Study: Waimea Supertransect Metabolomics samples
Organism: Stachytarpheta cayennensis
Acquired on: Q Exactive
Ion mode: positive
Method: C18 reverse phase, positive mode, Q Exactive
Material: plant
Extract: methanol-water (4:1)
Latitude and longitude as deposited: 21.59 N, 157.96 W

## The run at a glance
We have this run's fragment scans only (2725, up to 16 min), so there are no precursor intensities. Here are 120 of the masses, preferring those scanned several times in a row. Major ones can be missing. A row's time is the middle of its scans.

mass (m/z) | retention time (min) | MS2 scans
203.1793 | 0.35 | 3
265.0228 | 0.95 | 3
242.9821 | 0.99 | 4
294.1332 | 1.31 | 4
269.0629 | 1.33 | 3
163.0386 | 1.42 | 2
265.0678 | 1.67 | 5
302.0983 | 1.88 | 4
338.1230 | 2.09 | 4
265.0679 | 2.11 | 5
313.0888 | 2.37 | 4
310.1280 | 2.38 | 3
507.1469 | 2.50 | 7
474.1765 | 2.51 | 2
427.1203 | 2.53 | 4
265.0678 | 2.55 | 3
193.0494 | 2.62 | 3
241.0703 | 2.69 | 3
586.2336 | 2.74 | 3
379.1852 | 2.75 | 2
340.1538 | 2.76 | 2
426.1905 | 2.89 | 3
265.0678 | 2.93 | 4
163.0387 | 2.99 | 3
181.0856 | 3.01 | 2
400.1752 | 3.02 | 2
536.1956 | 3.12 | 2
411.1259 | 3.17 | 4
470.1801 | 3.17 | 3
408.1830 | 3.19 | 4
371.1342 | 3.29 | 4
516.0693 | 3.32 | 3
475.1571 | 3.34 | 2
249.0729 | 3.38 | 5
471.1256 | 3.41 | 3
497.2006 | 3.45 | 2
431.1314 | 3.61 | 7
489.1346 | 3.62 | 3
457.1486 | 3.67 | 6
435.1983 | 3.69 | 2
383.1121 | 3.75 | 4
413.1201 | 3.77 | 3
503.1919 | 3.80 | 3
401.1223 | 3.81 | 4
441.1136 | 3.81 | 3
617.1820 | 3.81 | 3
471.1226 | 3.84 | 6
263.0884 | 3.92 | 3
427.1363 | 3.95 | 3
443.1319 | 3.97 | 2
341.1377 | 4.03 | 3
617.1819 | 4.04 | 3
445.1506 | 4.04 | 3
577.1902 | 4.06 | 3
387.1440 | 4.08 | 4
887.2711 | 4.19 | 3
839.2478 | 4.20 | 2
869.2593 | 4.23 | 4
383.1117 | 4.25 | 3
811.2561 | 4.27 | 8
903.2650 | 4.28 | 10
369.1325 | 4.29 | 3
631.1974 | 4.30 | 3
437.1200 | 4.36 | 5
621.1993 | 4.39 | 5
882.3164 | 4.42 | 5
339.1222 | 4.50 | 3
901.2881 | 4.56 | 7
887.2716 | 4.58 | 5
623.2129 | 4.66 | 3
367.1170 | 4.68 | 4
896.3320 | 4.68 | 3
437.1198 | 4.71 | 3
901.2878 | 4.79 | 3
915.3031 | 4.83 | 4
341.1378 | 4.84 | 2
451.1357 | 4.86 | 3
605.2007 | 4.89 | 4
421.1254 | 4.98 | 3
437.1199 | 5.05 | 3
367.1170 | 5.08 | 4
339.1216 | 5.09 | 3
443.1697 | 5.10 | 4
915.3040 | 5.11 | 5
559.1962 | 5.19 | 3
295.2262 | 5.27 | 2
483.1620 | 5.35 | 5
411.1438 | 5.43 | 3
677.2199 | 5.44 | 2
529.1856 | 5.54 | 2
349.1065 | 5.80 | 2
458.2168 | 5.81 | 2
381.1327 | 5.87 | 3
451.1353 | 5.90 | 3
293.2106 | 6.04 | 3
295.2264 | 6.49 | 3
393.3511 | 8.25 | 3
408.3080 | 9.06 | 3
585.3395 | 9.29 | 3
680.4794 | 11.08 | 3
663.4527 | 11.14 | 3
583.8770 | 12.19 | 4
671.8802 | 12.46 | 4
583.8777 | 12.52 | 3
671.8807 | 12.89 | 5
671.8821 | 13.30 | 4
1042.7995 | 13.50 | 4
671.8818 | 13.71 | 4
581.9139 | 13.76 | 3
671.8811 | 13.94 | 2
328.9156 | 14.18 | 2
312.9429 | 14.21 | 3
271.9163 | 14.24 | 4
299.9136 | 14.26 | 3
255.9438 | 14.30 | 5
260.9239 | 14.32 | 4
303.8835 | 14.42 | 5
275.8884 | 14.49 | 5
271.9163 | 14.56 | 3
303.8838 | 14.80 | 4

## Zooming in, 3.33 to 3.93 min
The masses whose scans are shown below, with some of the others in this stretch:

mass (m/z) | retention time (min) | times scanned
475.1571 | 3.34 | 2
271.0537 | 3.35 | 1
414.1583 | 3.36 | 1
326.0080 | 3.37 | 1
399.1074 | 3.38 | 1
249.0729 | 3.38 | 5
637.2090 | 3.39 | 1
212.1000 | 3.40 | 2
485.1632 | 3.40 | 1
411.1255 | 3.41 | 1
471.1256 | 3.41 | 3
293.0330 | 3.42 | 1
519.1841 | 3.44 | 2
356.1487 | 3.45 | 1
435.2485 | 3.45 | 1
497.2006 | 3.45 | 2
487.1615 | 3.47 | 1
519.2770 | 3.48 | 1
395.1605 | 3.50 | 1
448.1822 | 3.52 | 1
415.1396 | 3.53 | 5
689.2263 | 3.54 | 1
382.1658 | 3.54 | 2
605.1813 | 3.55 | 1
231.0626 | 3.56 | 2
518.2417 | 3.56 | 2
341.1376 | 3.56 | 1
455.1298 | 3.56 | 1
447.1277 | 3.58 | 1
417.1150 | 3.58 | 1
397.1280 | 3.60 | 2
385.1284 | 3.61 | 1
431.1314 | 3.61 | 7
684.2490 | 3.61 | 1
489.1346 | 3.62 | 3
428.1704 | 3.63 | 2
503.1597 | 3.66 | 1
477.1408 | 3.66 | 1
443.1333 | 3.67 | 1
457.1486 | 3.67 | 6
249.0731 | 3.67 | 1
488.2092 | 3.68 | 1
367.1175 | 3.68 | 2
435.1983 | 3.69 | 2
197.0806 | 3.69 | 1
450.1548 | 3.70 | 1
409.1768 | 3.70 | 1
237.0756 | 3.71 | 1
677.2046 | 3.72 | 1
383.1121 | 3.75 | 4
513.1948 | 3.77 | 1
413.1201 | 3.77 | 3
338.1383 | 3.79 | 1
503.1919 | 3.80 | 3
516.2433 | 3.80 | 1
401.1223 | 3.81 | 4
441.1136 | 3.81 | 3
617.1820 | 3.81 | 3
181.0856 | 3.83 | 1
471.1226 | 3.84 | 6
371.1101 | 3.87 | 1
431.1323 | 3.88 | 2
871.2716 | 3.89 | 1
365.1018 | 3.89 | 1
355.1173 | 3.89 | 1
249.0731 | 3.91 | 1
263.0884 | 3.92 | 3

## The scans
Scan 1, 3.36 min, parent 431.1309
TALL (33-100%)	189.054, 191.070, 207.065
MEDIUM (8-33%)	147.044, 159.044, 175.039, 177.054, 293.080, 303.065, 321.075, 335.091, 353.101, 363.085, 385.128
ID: Reads as calcium adduct ion (CaC16H27N2O9+).

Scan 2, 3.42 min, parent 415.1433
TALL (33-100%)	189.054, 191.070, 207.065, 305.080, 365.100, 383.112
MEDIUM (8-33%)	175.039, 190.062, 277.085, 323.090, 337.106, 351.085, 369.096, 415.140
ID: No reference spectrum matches. Tentative formulas, best first: C20H23N4O4S+ 0.18.

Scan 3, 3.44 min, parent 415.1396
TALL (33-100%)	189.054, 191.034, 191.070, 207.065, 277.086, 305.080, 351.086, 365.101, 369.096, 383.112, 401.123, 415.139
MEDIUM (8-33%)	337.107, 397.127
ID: Tentative composition C22H23O8+. This ion alone may not settle the call.
Peaks:
- m/z 189.054 C11H9O3+
- m/z 191.034 C10H7O4+
- m/z 191.070 C11H11O3+
- m/z 207.065 C11H11O4+
- m/z 277.086 C18H13O3+
- m/z 337.107 C20H17O5+ (C2H6O3 lost)
- m/z 383.112 C21H19O7+ (CH4O lost)
- m/z 401.123 C21H21O8+ (CH2 lost)
- m/z 415.139 C22H23O8+ (precursor)

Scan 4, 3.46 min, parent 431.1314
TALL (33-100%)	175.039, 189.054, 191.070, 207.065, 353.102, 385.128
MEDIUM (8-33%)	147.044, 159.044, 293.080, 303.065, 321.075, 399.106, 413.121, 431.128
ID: Reads as calcium adduct ion (CaC16H27N2O9+).

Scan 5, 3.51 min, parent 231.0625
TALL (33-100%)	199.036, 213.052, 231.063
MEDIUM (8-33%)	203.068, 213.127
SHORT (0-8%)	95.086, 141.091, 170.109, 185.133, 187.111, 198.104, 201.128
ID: Tentative composition C11H12NaO4+.
Peaks:
- m/z 199.036 C10H8NaO3+ (CH4O lost)
- m/z 203.068 C10H12NaO3+ (CO lost)
- m/z 213.052 C11H10NaO3+ (H2O lost)
- m/z 231.063 C11H12NaO4+ (precursor)

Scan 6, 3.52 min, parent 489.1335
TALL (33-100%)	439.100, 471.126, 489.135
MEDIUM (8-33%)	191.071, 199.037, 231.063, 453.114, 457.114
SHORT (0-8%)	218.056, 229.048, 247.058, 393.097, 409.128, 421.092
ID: Formula only (level 4): ion C19H16F3N10O3+; adduct uncertain.
Peaks:
- m/z 229.048 C6H6FN6O3+
- m/z 409.128 C17H14FN10O2+ (C2H2F2O lost)
- m/z 439.100 C18H10F3N10O+
- m/z 453.114 C19H12F3N10O+ (2 H2O lost)
- m/z 471.126 C19H14F3N10O2+ (H2O lost)
- m/z 489.135 C19H16F3N10O3+ (precursor)

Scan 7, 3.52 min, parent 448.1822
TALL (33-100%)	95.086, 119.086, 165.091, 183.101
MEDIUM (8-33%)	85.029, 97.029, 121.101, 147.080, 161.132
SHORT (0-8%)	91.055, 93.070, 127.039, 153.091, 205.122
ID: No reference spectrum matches. No formula scored well. Fragments with one fitting formula: 153.091 C9H13O2+, 147.080 C10H11O+, 127.039 C6H7O3+, 121.101 C9H13+, 119.086 C9H11+, 97.029 C5H5O2+, 95.086 C7H11+, 93.070 C7H9+, 91.055 C7H7+, 85.029 C4H5O2+.

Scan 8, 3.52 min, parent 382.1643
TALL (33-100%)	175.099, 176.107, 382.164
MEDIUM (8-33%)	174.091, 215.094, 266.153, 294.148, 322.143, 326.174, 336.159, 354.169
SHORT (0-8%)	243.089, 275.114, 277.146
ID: Composition C22H24NO5+; not identified further.
Peaks:
- m/z 174.091 C11H12NO+
- m/z 175.099 C11H13NO+•
- m/z 176.107 C11H14NO+
- m/z 266.153 C18H20NO+
- m/z 322.143 C20H20NO3+ (C2H4O2 lost)
- m/z 326.174 C20H24NO3+ (C2O2 lost)
- m/z 336.159 C21H22NO3+ (CH2O2 lost)
- m/z 382.164 C22H24NO5+ (precursor)

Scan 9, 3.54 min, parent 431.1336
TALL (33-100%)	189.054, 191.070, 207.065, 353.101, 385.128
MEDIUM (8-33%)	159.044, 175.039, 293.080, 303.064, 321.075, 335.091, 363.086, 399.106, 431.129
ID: Reads as calcium adduct ion (CaC16H27N2O9+).

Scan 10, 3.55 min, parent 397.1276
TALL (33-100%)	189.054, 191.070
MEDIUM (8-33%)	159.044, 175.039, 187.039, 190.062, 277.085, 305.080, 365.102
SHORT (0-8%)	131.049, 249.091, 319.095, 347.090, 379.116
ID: Composition C22H21O7+; not identified further.
Peaks:
- m/z 131.049 C9H7O+
- m/z 159.044 C10H7O2+
- m/z 175.039 C10H7O3+
- m/z 187.039 C11H7O3+
- m/z 189.054 C11H9O3+
- m/z 190.062 C11H10O3+•
- m/z 191.070 C11H11O3+
- m/z 249.091 C17H13O2+
- m/z 277.085 C18H13O3+
- m/z 365.102 C21H17O6+ (CH4O lost)
Ranked candidates for C22H20O7 [M+H]+:
- Preussomerin YT2, COC1CCC23Oc4cccc5c4C(Oc4ccc(O)c1c42)(O3)C(OC)CC5=O (13%)
- COC(=O)C1=COC2OC3C(=Cc4ccc(C)c(OC)c4)C(=O)OC34C=CC1C24 (3%)
- other (84%)

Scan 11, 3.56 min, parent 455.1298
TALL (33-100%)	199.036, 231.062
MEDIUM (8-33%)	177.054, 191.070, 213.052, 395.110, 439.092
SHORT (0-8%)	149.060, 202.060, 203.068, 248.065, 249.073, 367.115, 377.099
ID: Tentative composition C22H24NaO9+.
Peaks:
- m/z 149.060 C9H9O2+
- m/z 177.054 C10H9O3+
- m/z 191.070 C11H11O3+
- m/z 199.036 C10H8NaO3+
- m/z 203.068 C10H12NaO3+
- m/z 213.052 C11H10NaO3+
- m/z 231.062 C11H12NaO4+
- m/z 377.099 C20H18NaO6+ (C2H6O3 lost)
- m/z 395.110 C20H20NaO7+ (C2H4O2 lost)

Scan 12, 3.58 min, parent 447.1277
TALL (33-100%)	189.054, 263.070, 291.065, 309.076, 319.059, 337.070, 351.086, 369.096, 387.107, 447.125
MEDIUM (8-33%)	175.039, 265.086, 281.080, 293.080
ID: Tentative composition C22H23O10+.
Peaks:
- m/z 175.039 C10H7O3+
- m/z 189.054 C11H9O3+
- m/z 263.070 C17H11O3+
- m/z 265.086 C17H13O3+
- m/z 281.080 C17H13O4+
- m/z 293.080 C18H13O4+
- m/z 309.076 C18H13O5+
- m/z 319.059 C19H11O5+
- m/z 351.086 C20H15O6+
- m/z 369.096 C20H17O7+ (C2H6O3 lost)
- m/z 387.107 C20H19O8+ (C2H4O2 lost)
- m/z 447.125 C22H23O10+ (precursor)
Ranked candidates for C22H22O10 [M+H]+:
- CC(=O)OC1OC(C2c3cccc(O)c3C(=O)c3c(O)cc(CO)cc32)C(O)C(O)C1O (13%)
- other (87%)

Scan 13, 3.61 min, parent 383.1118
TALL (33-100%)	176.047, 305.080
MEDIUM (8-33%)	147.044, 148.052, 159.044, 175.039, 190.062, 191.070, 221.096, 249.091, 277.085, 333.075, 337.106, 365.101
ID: C21H19O7+; most likely C21H18O7 as [M+H]+. No structure assigned.
Peaks:
- m/z 147.044 C9H7O2+
- m/z 148.052 C9H8O2+•
- m/z 159.044 C10H7O2+
- m/z 175.039 C10H7O3+
- m/z 176.047 C10H8O3+•
- m/z 190.062 C11H10O3+•
- m/z 191.070 C11H11O3+
- m/z 221.096 C16H13O+
- m/z 249.091 C17H13O2+
- m/z 277.085 C18H13O3+
- m/z 305.080 C19H13O4+ (C2H6O3 lost)
- m/z 333.075 C20H13O5+

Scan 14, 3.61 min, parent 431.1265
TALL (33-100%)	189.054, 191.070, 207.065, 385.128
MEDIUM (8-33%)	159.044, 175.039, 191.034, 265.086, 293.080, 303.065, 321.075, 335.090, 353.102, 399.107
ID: Reads as calcium adduct ion (CaC17H29NO7S+).

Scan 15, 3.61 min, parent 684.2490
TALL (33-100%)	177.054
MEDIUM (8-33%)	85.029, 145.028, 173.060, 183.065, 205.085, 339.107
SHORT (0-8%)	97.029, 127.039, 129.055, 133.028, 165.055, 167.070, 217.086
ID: C31H42NO16+; most likely C31H38O16 as [M+NH4]+. No structure assigned.
Peaks:
- m/z 85.029 C4H5O2+
- m/z 97.029 C5H5O2+
- m/z 127.039 C6H7O3+
- m/z 145.028 C9H5O2+
- m/z 165.055 C9H9O3+
- m/z 167.070 C9H11O3+
- m/z 173.060 C11H9O2+
- m/z 177.054 C10H9O3+
- m/z 183.065 C9H11O4+
- m/z 205.085 C12H13O3+
- m/z 217.086 C13H13O3+
- m/z 339.107 C16H19O8+

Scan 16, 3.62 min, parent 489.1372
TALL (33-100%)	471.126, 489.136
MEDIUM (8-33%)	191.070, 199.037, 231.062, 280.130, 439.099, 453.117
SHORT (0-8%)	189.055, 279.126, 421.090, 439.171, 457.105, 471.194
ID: Tentative composition C22H26NaO11+. This ion alone may not settle the call.
Peaks:
- m/z 189.055 C11H9O3+
- m/z 191.070 C11H11O3+
- m/z 199.037 C10H8NaO3+
- m/z 231.062 C11H12NaO4+
- m/z 471.126 C22H24NaO10+ (H2O lost)
- m/z 489.136 C22H26NaO11+ (precursor)

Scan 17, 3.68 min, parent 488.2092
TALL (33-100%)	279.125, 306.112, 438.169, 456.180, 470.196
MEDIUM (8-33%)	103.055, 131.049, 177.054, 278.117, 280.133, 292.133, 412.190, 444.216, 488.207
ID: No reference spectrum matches. No formula scored well. Fragments with one fitting formula: 103.055 C8H7+.

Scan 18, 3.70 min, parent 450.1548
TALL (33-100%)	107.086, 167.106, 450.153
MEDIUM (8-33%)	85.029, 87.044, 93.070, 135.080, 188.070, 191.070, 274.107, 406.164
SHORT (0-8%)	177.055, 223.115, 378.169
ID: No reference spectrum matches. No formula scored well. Fragments with one fitting formula: 135.080 C9H11O+, 107.086 C8H11+, 93.070 C7H9+, 87.044 C4H7O2+, 85.029 C4H5O2+.

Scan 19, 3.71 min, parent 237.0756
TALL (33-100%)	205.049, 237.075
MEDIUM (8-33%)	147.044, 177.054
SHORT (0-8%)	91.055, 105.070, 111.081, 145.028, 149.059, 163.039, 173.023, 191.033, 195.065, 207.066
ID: Composition C12H13O5+; not identified further.
Peaks:
- m/z 91.055 C7H7+
- m/z 105.070 C8H9+
- m/z 145.028 C9H5O2+ (C3H8O3 lost)
- m/z 147.044 C9H7O2+ (C3H6O3 lost)
- m/z 149.059 C9H9O2+ (C3H4O3 lost)
- m/z 163.039 C9H7O3+ (C3H6O2 lost)
- m/z 177.054 C10H9O3+ (C2H4O2 lost)
- m/z 191.033 C10H7O4+ (C2H6O lost)
- m/z 195.065 C10H11O4+ (C2H2O lost)
- m/z 205.049 C11H9O4+ (CH4O lost)
- m/z 207.066 C11H11O4+ (CH2O lost)
- m/z 237.075 C12H13O5+ (precursor)

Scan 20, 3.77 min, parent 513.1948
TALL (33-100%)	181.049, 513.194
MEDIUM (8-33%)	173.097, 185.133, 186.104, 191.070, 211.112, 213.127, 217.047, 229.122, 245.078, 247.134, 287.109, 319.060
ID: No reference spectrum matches. No formula scored well.

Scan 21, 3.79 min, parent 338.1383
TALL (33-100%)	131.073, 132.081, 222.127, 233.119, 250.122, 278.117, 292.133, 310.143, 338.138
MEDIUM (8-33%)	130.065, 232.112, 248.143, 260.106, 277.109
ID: Composition C20H20NO4+; not identified further.
Peaks:
- m/z 130.065 C9H8N+
- m/z 131.073 C9H9N+•
- m/z 132.081 C9H10N+
- m/z 222.127 C16H16N+
- m/z 232.112 C17H14N+
- m/z 233.119 C17H15N+•
- m/z 248.143 C18H18N+ (C2H2O4 lost)
- m/z 250.122 C17H16NO+ (C3H4O3 lost)
- m/z 260.106 C18H14NO+ (C2H6O3 lost)
- m/z 277.109 C18H15NO2+•
- m/z 278.117 C18H16NO2+ (C2H4O2 lost)
- m/z 338.138 C20H20NO4+ (precursor)

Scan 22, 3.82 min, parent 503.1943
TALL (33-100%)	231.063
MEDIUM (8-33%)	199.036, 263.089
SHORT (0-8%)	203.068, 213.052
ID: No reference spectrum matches. Tentative formulas, best first: C17H36NaO15+ 0.36.

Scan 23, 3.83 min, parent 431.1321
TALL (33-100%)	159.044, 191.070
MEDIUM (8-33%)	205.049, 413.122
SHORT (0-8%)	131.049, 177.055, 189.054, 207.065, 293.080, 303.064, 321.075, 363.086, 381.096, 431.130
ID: Reads as calcium adduct ion (CaC16H27N2O9+).

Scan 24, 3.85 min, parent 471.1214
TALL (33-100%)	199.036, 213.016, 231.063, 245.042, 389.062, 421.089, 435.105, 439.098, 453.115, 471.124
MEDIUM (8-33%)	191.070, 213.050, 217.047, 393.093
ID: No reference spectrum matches. No formula scored well.

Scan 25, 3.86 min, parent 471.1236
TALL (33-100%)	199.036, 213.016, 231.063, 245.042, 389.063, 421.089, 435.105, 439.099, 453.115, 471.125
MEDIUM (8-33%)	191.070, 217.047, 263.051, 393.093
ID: Tentative composition C22H24NaO10+.
Peaks:
- m/z 191.070 C11H11O3+
- m/z 199.036 C10H8NaO3+
- m/z 213.016 C10H6NaO4+
- m/z 217.047 C10H10NaO4+
- m/z 231.063 C11H12NaO4+
- m/z 245.042 C11H10NaO5+
- m/z 453.115 C22H22NaO9+ (H2O lost)
- m/z 471.125 C22H24NaO10+ (precursor)

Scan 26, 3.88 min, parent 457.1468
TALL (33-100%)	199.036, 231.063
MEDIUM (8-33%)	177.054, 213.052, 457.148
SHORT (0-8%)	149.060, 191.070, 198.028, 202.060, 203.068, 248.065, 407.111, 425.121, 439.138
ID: Tentative composition C22H26NaO9+. This ion alone may not settle the call.
Peaks:
- m/z 149.060 C9H9O2+
- m/z 177.054 C10H9O3+
- m/z 191.070 C11H11O3+
- m/z 199.036 C10H8NaO3+
- m/z 203.068 C10H12NaO3+
- m/z 213.052 C11H10NaO3+
- m/z 231.063 C11H12NaO4+
- m/z 457.148 C22H26NaO9+ (precursor)

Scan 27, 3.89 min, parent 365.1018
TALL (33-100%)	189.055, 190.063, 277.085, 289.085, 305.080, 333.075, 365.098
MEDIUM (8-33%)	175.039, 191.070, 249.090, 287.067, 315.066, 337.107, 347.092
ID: Composition C21H17O6+; not identified further.
Peaks:
- m/z 175.039 C10H7O3+
- m/z 189.055 C11H9O3+
- m/z 190.063 C11H10O3+•
- m/z 191.070 C11H11O3+
- m/z 277.085 C18H13O3+ (C3H4O3 lost)
- m/z 289.085 C19H13O3+ (C2H4O3 lost)
- m/z 315.066 C20H11O4+
- m/z 337.107 C20H17O5+ (CO lost)
- m/z 347.092 C21H15O5+ (H2O lost)
- m/z 365.098 C21H17O6+ (precursor)

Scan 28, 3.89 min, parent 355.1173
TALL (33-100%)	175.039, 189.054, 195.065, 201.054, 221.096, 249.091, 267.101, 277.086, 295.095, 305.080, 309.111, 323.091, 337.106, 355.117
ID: Composition C20H19O6+; not identified further.
Peaks:
- m/z 175.039 C10H7O3+
- m/z 189.054 C11H9O3+
- m/z 195.065 C10H11O4+
- m/z 201.054 C12H9O3+
- m/z 221.096 C16H13O+
- m/z 249.091 C17H13O2+
- m/z 277.086 C18H13O3+ (C2H6O3 lost)
- m/z 323.091 C19H15O5+ (CH4O lost)
- m/z 355.117 C20H19O6+ (precursor)

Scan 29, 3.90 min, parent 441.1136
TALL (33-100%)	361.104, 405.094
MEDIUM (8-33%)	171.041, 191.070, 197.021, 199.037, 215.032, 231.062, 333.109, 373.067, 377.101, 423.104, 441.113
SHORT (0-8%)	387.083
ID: Tentative composition C21H22NaO9+. This scan alone may not settle the call.
Peaks:
- m/z 171.041 C9H8NaO2+
- m/z 191.070 C11H11O3+
- m/z 197.021 C10H6NaO3+
- m/z 199.037 C10H8NaO3+
- m/z 215.032 C10H8NaO4+
- m/z 231.062 C11H12NaO4+
- m/z 333.109 C19H18NaO4+
- m/z 361.104 C20H18NaO5+ (CH4O4 lost)
- m/z 441.113 C21H22NaO9+ (precursor)

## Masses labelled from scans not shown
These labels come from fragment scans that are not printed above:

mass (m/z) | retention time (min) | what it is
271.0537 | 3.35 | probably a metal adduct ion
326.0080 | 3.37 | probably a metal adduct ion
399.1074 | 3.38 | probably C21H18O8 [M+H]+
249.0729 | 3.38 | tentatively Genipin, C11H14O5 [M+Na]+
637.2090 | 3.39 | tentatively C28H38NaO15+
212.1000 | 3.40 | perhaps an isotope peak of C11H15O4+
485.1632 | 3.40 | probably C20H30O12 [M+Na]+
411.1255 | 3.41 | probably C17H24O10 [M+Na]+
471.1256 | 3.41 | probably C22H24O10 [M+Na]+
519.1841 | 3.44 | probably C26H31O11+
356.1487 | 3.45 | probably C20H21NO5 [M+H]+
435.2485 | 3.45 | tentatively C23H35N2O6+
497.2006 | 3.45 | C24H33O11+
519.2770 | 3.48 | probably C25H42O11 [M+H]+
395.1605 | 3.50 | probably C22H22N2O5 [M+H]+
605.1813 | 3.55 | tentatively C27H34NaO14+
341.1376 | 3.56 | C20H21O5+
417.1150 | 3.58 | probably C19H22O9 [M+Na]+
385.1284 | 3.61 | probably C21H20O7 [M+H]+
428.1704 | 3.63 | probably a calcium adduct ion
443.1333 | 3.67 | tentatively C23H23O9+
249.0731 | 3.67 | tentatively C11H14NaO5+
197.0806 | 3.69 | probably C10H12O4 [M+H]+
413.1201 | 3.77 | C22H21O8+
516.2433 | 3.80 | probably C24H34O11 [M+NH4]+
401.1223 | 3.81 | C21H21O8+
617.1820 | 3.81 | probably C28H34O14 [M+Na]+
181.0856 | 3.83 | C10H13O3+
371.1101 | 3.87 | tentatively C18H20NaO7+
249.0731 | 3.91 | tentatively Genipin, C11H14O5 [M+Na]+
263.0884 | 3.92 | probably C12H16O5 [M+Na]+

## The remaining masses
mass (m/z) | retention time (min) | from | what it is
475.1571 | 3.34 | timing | probably [2M+Na]+ of the molecule that gives 249.0729 (tentatively Genipin)
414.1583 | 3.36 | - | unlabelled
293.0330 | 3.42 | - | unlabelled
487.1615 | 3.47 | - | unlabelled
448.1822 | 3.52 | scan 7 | unlabelled
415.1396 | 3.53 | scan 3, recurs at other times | tentatively C22H23O8+ (perhaps background, or a peak's tail)
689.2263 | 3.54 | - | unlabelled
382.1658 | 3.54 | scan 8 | C22H24NO5+
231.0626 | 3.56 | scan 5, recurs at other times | tentatively C11H12NaO4+ (perhaps background, or a peak's tail)
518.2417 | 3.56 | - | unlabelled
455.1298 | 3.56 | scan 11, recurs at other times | tentatively C22H24NaO9+ (perhaps background, or a peak's tail)
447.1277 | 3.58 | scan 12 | tentatively C22H23O10+
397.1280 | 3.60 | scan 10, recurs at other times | C22H21O7+ (perhaps background, or a peak's tail)
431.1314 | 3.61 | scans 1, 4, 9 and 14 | probably a calcium adduct ion
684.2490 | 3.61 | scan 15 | probably C31H38O16 [M+NH4]+
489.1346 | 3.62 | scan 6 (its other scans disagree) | C19H16F3N10O3+
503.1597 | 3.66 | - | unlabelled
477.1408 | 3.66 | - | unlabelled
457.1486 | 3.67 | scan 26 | tentatively C22H26NaO9+
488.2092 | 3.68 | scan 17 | unlabelled
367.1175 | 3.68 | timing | probably [M+H-H2O]+ of the molecule that gives 385.1284 (C21H20O7)
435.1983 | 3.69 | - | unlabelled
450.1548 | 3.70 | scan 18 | unlabelled
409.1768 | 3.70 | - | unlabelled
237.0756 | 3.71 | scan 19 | C12H13O5+
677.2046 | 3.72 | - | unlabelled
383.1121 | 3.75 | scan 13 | probably C21H18O7 [M+H]+
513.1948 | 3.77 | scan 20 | unlabelled
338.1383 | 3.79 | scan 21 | C20H20NO4+
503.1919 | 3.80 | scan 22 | unlabelled
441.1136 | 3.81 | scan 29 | tentatively C21H22NaO9+
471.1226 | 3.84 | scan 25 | tentatively C22H24NaO10+
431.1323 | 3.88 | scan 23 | probably a calcium adduct ion
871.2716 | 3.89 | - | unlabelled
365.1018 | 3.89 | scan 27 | C21H17O6+
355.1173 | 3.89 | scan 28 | C20H19O6+

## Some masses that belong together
- At 3.38 min, 2 masses probably come from one molecule, tentatively Genipin (C11H14O5): 249.0729 [M+Na]+ and 475.1571 [2M+Na]+.
- At 3.61 min, 2 masses probably come from one molecule, C21H20O7: 385.1284 [M+H]+ and 367.1175 [M+H-H2O]+.